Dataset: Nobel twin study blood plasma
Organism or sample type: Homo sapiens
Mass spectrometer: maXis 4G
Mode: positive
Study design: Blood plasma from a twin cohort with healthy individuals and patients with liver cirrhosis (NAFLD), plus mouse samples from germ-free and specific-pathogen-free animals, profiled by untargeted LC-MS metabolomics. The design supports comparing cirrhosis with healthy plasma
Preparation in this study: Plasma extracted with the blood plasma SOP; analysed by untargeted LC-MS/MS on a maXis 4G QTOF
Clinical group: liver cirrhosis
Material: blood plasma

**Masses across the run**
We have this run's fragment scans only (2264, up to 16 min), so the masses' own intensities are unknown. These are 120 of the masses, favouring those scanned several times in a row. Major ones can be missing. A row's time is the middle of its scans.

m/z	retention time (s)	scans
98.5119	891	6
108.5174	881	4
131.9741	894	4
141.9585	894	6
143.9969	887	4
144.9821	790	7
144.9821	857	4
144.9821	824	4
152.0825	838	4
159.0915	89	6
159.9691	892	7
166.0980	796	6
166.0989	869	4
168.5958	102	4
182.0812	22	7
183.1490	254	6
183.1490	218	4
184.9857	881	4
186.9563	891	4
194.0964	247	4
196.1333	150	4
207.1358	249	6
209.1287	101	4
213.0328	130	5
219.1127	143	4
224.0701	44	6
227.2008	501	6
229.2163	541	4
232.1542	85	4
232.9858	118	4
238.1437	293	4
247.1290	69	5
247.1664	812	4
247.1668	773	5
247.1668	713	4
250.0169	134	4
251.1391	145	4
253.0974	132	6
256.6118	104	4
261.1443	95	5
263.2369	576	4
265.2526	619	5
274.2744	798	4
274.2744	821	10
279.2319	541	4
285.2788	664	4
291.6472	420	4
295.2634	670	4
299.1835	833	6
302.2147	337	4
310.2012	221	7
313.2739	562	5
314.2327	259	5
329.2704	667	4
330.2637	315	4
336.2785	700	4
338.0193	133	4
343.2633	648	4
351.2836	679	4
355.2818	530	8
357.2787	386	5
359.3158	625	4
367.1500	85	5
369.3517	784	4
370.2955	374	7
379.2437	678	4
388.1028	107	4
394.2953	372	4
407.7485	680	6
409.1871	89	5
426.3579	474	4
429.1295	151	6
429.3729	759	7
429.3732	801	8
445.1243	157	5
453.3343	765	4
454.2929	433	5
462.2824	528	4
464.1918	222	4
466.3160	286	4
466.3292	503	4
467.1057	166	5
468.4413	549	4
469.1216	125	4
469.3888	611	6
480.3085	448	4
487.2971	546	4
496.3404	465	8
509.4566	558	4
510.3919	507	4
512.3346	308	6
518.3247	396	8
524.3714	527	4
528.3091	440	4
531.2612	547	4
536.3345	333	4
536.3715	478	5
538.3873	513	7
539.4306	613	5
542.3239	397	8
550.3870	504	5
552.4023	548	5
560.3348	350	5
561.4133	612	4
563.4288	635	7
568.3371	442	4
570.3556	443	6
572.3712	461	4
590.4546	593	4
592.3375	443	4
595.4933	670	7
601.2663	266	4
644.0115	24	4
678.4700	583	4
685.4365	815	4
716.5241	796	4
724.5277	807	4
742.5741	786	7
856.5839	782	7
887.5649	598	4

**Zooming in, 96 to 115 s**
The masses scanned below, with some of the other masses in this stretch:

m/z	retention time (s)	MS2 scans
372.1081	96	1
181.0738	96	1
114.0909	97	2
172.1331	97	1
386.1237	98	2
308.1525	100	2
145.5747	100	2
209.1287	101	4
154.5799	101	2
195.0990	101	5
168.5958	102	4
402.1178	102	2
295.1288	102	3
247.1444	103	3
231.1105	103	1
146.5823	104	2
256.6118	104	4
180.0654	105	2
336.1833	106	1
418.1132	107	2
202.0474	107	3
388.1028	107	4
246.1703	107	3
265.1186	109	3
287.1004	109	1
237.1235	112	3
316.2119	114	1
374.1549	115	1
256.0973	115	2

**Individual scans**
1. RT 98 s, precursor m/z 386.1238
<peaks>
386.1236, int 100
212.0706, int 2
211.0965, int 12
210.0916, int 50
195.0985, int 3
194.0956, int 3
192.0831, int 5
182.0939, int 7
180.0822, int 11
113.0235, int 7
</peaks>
Composition C20H20NO7+; not identified further.
Peak assignments: 113.0235 = C5H5O3+ | 182.0939 = C10H14O3+• | 194.0956 = C14H12N+ | 210.0916 = C14H12NO+ | 212.0706 = C13H10NO2+ | 386.1236 = C20H20NO7+ (precursor)

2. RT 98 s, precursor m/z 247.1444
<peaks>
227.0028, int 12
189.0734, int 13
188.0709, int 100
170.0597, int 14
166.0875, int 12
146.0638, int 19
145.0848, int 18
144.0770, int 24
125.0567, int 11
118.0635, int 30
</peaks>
Composition C14H19N2O2+; not identified further.

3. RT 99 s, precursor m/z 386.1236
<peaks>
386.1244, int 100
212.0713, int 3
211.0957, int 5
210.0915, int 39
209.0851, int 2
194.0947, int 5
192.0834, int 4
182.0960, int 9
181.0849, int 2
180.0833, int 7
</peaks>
Ion C20H20NO7+, likely [M+H]+ of C20H19NO7; structure open.
Peak assignments: 182.0960 = C13H12N+ | 210.0915 = C14H12NO+ | 386.1244 = C20H20NO7+ (precursor)

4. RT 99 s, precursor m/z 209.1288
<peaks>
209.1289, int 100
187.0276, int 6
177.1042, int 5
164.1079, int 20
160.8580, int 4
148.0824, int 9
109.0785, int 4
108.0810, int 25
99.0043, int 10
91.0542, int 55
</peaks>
Ion formula probably C11H17N2O2+.
Peak assignments: 91.0542 = C7H7+ | 108.0810 = C7H10N+ | 209.1289 = C11H17N2O2+ (precursor)

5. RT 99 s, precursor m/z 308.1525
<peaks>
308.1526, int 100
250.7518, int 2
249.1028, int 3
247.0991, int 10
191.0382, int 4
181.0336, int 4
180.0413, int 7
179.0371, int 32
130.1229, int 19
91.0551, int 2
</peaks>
[M+H]+ of C16H22ClN3O; best candidate, uncertain: Cletoquine, CC(CCCNCCO)Nc1ccnc2cc(Cl)ccc12. Likely class: Quinolines and derivatives. A better scan would help confirm this.
Ranked candidates for C16H22ClN3O [M+H]+: Cletoquine, CC(CCCNCCO)Nc1ccnc2cc(Cl)ccc12 (52%) | CCNCC(O)CC(C)Nc1ccnc2cc(Cl)ccc12 (in silico) (5%) | CCNCCCC(CO)Nc1ccnc2cc(Cl)ccc12 (in silico) (3%) | other (40%)
Peak assignments: 130.1229 = C7H16NO+ | 179.0371 = C9H8ClN2+ | 247.0991 = C14H16ClN2+ (C2H7NO lost) | 308.1526 = C16H23ClN3O+ (precursor)

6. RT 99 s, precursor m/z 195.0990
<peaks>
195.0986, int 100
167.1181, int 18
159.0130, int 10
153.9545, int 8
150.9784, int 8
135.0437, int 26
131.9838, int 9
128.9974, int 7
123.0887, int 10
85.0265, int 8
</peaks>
Ion formula probably C9H16NaO3+. A better scan would help confirm this.

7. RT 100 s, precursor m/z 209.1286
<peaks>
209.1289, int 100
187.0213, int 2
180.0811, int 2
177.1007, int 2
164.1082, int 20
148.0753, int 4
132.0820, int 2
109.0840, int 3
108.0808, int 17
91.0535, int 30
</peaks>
Ion formula probably C11H17N2O2+. A better scan would help confirm this.
Peak assignments: 91.0535 = C7H7+ | 108.0808 = C7H10N+ | 148.0753 = C9H10NO+ (C2H7NO lost) | 209.1289 = C11H17N2O2+ (precursor)

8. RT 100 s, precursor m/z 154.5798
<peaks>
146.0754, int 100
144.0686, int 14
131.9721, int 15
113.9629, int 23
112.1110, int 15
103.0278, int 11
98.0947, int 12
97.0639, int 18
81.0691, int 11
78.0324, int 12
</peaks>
No confident match or formula.

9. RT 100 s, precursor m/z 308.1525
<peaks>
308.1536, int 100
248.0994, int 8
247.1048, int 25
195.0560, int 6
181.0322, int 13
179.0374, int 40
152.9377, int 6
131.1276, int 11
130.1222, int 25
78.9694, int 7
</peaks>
[M+H]+ of C16H22ClN3O; best candidate, uncertain: Cletoquine, CC(CCCNCCO)Nc1ccnc2cc(Cl)ccc12.

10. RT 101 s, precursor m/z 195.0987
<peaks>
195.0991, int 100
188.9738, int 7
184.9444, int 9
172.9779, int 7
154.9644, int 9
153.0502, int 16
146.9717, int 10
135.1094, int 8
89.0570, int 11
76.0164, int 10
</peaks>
Ion formula probably C9H16NaO3+. A better scan would help confirm this.

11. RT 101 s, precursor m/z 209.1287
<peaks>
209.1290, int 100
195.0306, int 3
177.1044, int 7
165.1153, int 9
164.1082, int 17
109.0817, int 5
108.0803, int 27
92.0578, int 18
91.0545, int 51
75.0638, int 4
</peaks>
Ion formula probably C11H17N2O2+. A better scan would help confirm this.
Peak assignments: 91.0545 = C7H7+ | 108.0803 = C7H10N+ | 165.1153 = C10H15NO+• | 209.1290 = C11H17N2O2+ (precursor)

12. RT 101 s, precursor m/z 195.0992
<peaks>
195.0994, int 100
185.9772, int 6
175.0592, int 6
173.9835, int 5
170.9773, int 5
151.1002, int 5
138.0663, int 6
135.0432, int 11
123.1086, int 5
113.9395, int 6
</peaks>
Ion formula probably C9H16NaO3+. A better scan would help confirm this.

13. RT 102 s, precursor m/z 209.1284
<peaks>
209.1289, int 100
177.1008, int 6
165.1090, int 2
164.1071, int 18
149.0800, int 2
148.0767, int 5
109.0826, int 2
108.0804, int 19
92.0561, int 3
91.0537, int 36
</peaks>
Ion formula probably C11H17N2O2+. A better scan would help confirm this.
Peak assignments: 91.0537 = C7H7+ | 108.0804 = C7H10N+ | 164.1071 = C10H14NO+ (CH3NO lost) | 209.1289 = C11H17N2O2+ (precursor)

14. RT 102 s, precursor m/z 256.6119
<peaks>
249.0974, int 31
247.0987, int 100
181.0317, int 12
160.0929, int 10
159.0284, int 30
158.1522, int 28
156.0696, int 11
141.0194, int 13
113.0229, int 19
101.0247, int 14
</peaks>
Unknown.

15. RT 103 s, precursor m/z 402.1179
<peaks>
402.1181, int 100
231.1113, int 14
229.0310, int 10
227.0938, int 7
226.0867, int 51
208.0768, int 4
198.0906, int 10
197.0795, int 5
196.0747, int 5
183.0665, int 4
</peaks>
Ion formula probably C20H20NO8+.
Peak assignments: 196.0747 = C13H10NO+ | 197.0795 = C10H13O4+ | 198.0906 = C13H12NO+ | 226.0867 = C14H12NO2+ | 227.0938 = C14H13NO2+• | 402.1181 = C20H20NO8+ (precursor)

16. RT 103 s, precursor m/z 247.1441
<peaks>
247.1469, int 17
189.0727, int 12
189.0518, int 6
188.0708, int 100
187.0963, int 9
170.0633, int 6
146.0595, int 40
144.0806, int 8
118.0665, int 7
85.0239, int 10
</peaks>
Composition C14H19N2O2+; not identified further. A better scan would help confirm this.
Peak assignments: 144.0806 = C10H10N+ | 146.0595 = C9H8NO+ | 188.0708 = C11H10NO2+ (C3H9N lost)

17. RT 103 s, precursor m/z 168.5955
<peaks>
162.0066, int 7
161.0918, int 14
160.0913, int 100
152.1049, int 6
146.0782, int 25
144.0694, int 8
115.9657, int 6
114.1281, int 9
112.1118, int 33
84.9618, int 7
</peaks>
Unassigned.

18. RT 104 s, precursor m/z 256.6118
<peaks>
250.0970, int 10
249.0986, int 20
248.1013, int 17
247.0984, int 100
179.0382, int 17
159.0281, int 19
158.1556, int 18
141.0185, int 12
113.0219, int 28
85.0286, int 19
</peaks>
Unassigned.

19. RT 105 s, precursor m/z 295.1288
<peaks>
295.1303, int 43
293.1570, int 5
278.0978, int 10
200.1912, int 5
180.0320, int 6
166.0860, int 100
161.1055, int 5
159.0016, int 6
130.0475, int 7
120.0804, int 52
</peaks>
[M+H]+ of C14H18N2O5; best candidate, uncertain: Glutamylphenylalanine, NC(CCC(=O)NC(Cc1ccccc1)C(=O)O)C(=O)O. Likely class: Carboxylic acids and derivatives.
Ranked candidates for C14H18N2O5 [M+H]+: Glutamylphenylalanine, NC(CCC(=O)NC(Cc1ccccc1)C(=O)O)C(=O)O (56%) | other (44%)
Peak assignments: 120.0804 = C8H10N+ | 166.0860 = C9H12NO2+ | 295.1303 = C14H19N2O5+ (precursor)

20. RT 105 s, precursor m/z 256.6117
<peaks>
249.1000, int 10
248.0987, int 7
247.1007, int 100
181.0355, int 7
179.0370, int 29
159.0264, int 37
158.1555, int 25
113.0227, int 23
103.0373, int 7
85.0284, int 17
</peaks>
Unassigned.

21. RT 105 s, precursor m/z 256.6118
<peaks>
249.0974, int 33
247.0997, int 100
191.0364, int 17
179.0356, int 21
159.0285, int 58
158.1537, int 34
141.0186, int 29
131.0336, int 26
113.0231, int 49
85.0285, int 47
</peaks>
Unassigned.

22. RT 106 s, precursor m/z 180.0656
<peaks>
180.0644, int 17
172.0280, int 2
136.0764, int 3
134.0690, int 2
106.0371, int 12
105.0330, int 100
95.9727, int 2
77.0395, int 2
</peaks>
Composition C9H10NO3+; not identified further. A better scan would help confirm this.
Peak assignments: 105.0330 = C7H5O+ (C2H5NO2 lost) | 180.0644 = C9H10NO3+ (precursor)

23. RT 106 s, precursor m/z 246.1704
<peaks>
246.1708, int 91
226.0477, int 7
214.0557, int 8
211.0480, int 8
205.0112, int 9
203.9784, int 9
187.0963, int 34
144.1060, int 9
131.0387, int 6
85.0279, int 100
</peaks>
Composition C12H24NO4+; not identified further.
Peak assignments: 85.0279 = C4H5O2+ | 187.0963 = C9H15O4+ (C3H9N lost) | 246.1708 = C12H24NO4+ (precursor)

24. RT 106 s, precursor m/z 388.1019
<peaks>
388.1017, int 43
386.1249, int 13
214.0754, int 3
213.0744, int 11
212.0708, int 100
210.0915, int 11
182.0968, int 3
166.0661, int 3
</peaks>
Ion C19H18NO8+, likely [M+H]+ of C19H17NO8; structure open.
Ranked candidates for C19H17NO8 [M+H]+: O=C(O)C1OC(Oc2cccc(-c3nc4ccccc4o3)c2)C(O)C(O)C1O (43%) | other (57%)
Peak assignments: 210.0915 = C14H12NO+ | 212.0708 = C13H10NO2+ | 388.1017 = C19H18NO8+ (precursor)

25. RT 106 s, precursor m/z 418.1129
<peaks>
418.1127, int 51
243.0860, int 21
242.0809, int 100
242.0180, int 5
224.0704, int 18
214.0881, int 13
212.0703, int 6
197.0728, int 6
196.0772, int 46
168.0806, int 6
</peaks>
Ion formula probably C20H20NO9+.
Peak assignments: 168.0806 = C12H10N+ | 212.0703 = C13H10NO2+ | 224.0704 = C14H10NO2+ | 242.0809 = C14H12NO3+ | 418.1127 = C20H20NO9+ (precursor)

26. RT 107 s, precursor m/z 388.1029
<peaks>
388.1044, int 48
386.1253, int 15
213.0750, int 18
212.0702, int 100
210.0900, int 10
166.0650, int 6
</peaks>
Ion C19H18NO8+, likely [M+H]+ of C19H17NO8; structure open.
Ranked candidates for C19H17NO8 [M+H]+: O=C(O)C1OC(Oc2cccc(-c3nc4ccccc4o3)c2)C(O)C(O)C1O (43%) | other (57%)
Peak assignments: 166.0650 = C12H8N+ | 210.0900 = C14H12NO+ | 212.0702 = C13H10NO2+ | 388.1044 = C19H18NO8+ (precursor)

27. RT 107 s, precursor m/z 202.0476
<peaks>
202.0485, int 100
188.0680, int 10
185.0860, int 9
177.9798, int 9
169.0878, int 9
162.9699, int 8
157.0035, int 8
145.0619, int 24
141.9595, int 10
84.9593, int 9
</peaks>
Composition C9H9NNaO3+; not identified further. This ion alone may not settle the call.

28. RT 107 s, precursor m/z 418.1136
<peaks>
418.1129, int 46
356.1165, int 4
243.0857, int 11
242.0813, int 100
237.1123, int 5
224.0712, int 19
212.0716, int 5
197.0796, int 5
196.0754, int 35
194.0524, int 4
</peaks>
Ion formula probably C20H20NO9+.
Peak assignments: 196.0754 = C13H10NO+ | 242.0813 = C14H12NO3+ | 418.1129 = C20H20NO9+ (precursor)

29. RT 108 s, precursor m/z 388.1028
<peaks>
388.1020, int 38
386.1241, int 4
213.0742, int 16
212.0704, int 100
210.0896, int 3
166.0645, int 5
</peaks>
Ion C19H18NO8+, likely [M+H]+ of C19H17NO8; structure open.
Ranked candidates for C19H17NO8 [M+H]+: O=C(O)C1OC(Oc2cccc(-c3nc4ccccc4o3)c2)C(O)C(O)C1O (43%) | other (57%)
Peak assignments: 166.0645 = C12H8N+ | 212.0704 = C13H10NO2+ | 388.1020 = C19H18NO8+ (precursor)

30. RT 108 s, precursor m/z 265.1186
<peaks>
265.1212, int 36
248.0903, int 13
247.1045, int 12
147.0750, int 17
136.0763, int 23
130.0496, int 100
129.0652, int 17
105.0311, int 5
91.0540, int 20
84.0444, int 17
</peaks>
C13H16N2O4, seen as [M+H]+; assigned to Phenylacetylglutamine, NC(=O)CCC(NC(=O)Cc1ccccc1)C(=O)O. Likely class: Carboxylic acids and derivatives.
Ranked candidates for C13H16N2O4 [M+H]+: Phenylacetylglutamine, NC(=O)CCC(NC(=O)Cc1ccccc1)C(=O)O (92%) | other (8%)
Peak assignments: 84.0444 = C4H6NO+ | 91.0540 = C7H7+ benzyl/tropylium | 129.0652 = C5H9N2O2+ | 130.0496 = C5H8NO3+ (*C(CCC(N)=O)C(=O)O) | 136.0763 = C8H10NO+ (*NC(=O)Cc1ccccc1) | 248.0903 = C13H14NO4+ (NH3 lost)

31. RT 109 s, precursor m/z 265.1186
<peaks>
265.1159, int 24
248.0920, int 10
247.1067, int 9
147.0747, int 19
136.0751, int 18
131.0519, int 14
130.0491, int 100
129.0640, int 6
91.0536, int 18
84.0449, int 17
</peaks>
Putatively Phenylacetylglutamine (C13H16N2O4, [M+H]+): N=C(O)CCC(N=C(O)Cc1ccccc1)C(=O)O.
Peak assignments: 84.0449 = C4H6NO+ | 91.0536 = C7H7+ benzyl/tropylium | 130.0491 = C5H8NO3+ (*C(CCC(=N)O)C(=O)O) | 136.0751 = C8H10NO+ (*N=C(O)Cc1ccccc1) | 247.1067 = C13H15N2O3+ (H2O lost) | 248.0920 = C13H14NO4+ (NH3 lost) | 265.1159 = C13H17N2O4+ (precursor)

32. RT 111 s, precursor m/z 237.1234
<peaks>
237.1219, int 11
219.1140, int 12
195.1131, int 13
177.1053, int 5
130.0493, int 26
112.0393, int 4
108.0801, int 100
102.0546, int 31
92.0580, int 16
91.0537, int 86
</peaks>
[M+H]+ of C12H16N2O3; best candidate, uncertain: O-Desmethyl-lacosamide, CC(=O)NC(CO)C(=O)NCc1ccccc1.
Ranked candidates for C12H16N2O3 [M+H]+: O-Desmethyl-lacosamide, CC(=O)NC(CO)C(=O)NCc1ccccc1 (67%) | other (33%)
Peak assignments: 91.0537 = C7H7+ | 102.0546 = C4H8NO2+ | 108.0801 = C7H10N+ | 130.0493 = C5H8NO3+ | 195.1131 = C10H15N2O2+ (C2H2O lost) | 237.1219 = C12H17N2O3+ (precursor)

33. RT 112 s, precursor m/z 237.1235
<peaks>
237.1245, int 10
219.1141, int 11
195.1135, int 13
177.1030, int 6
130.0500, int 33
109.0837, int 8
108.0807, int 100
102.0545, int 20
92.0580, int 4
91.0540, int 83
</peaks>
Composition C12H17N2O3+; not identified further. Likely class: Carboxylic acids and derivatives.
Peak assignments: 91.0540 = C7H7+ | 102.0545 = C4H8NO2+ | 108.0807 = C7H10N+ | 130.0500 = C5H8NO3+ | 237.1245 = C12H17N2O3+ (precursor)

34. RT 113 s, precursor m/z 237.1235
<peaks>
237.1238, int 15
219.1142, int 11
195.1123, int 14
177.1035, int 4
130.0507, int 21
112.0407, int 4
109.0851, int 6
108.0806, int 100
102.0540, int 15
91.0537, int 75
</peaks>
[M+H]+ of C12H16N2O3; best candidate, uncertain: O-Desmethyl-lacosamide, CC(=O)NC(CO)C(=O)NCc1ccccc1. Likely class: Carboxylic acids and derivatives.
Ranked candidates for C12H16N2O3 [M+H]+: O-Desmethyl-lacosamide, CC(=O)NC(CO)C(=O)NCc1ccccc1 (67%) | other (33%)
Peak assignments: 91.0537 = C7H7+ | 102.0540 = C4H8NO2+ | 108.0806 = C7H10N+ | 195.1123 = C10H15N2O2+ (C2H2O lost) | 237.1238 = C12H17N2O3+ (precursor)

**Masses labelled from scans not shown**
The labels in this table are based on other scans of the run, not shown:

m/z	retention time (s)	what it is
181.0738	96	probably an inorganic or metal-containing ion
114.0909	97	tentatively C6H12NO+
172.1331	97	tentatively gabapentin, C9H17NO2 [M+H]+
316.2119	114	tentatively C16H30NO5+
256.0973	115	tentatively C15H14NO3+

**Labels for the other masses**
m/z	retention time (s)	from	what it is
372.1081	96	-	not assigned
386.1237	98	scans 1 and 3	probably C20H19NO7 [M+H]+
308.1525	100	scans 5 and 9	tentatively Cletoquine, C16H22ClN3O [M+H]+
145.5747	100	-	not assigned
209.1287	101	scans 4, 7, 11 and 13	tentatively C11H17N2O2+
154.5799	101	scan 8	not assigned
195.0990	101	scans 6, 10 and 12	tentatively C9H16NaO3+
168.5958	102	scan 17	not assigned
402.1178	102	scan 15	tentatively C20H20NO8+
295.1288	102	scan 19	tentatively Glutamylphenylalanine, C14H18N2O5 [M+H]+
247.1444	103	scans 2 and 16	probably C14H19N2O2+
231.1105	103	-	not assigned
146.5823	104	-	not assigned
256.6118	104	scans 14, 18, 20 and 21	not assigned
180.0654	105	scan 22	probably C9H10NO3+
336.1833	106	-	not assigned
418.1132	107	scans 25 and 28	tentatively C20H20NO9+
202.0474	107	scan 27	probably C9H9NNaO3+
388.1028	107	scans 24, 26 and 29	probably C19H17NO8 [M+H]+
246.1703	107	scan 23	C12H24NO4+
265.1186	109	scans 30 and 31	Phenylacetylglutamine, C13H16N2O4 [M+H]+
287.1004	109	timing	probably [M+Na]+ of the molecule that gives 265.1186 (Phenylacetylglutamine)
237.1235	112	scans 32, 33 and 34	tentatively O-Desmethyl-lacosamide, C12H16N2O3 [M+H]+
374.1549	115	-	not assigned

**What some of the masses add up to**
- At 109 s, 2 masses probably come from one molecule, Phenylacetylglutamine (C13H16N2O4): 265.1186 [M+H]+ and 287.1004 [M+Na]+.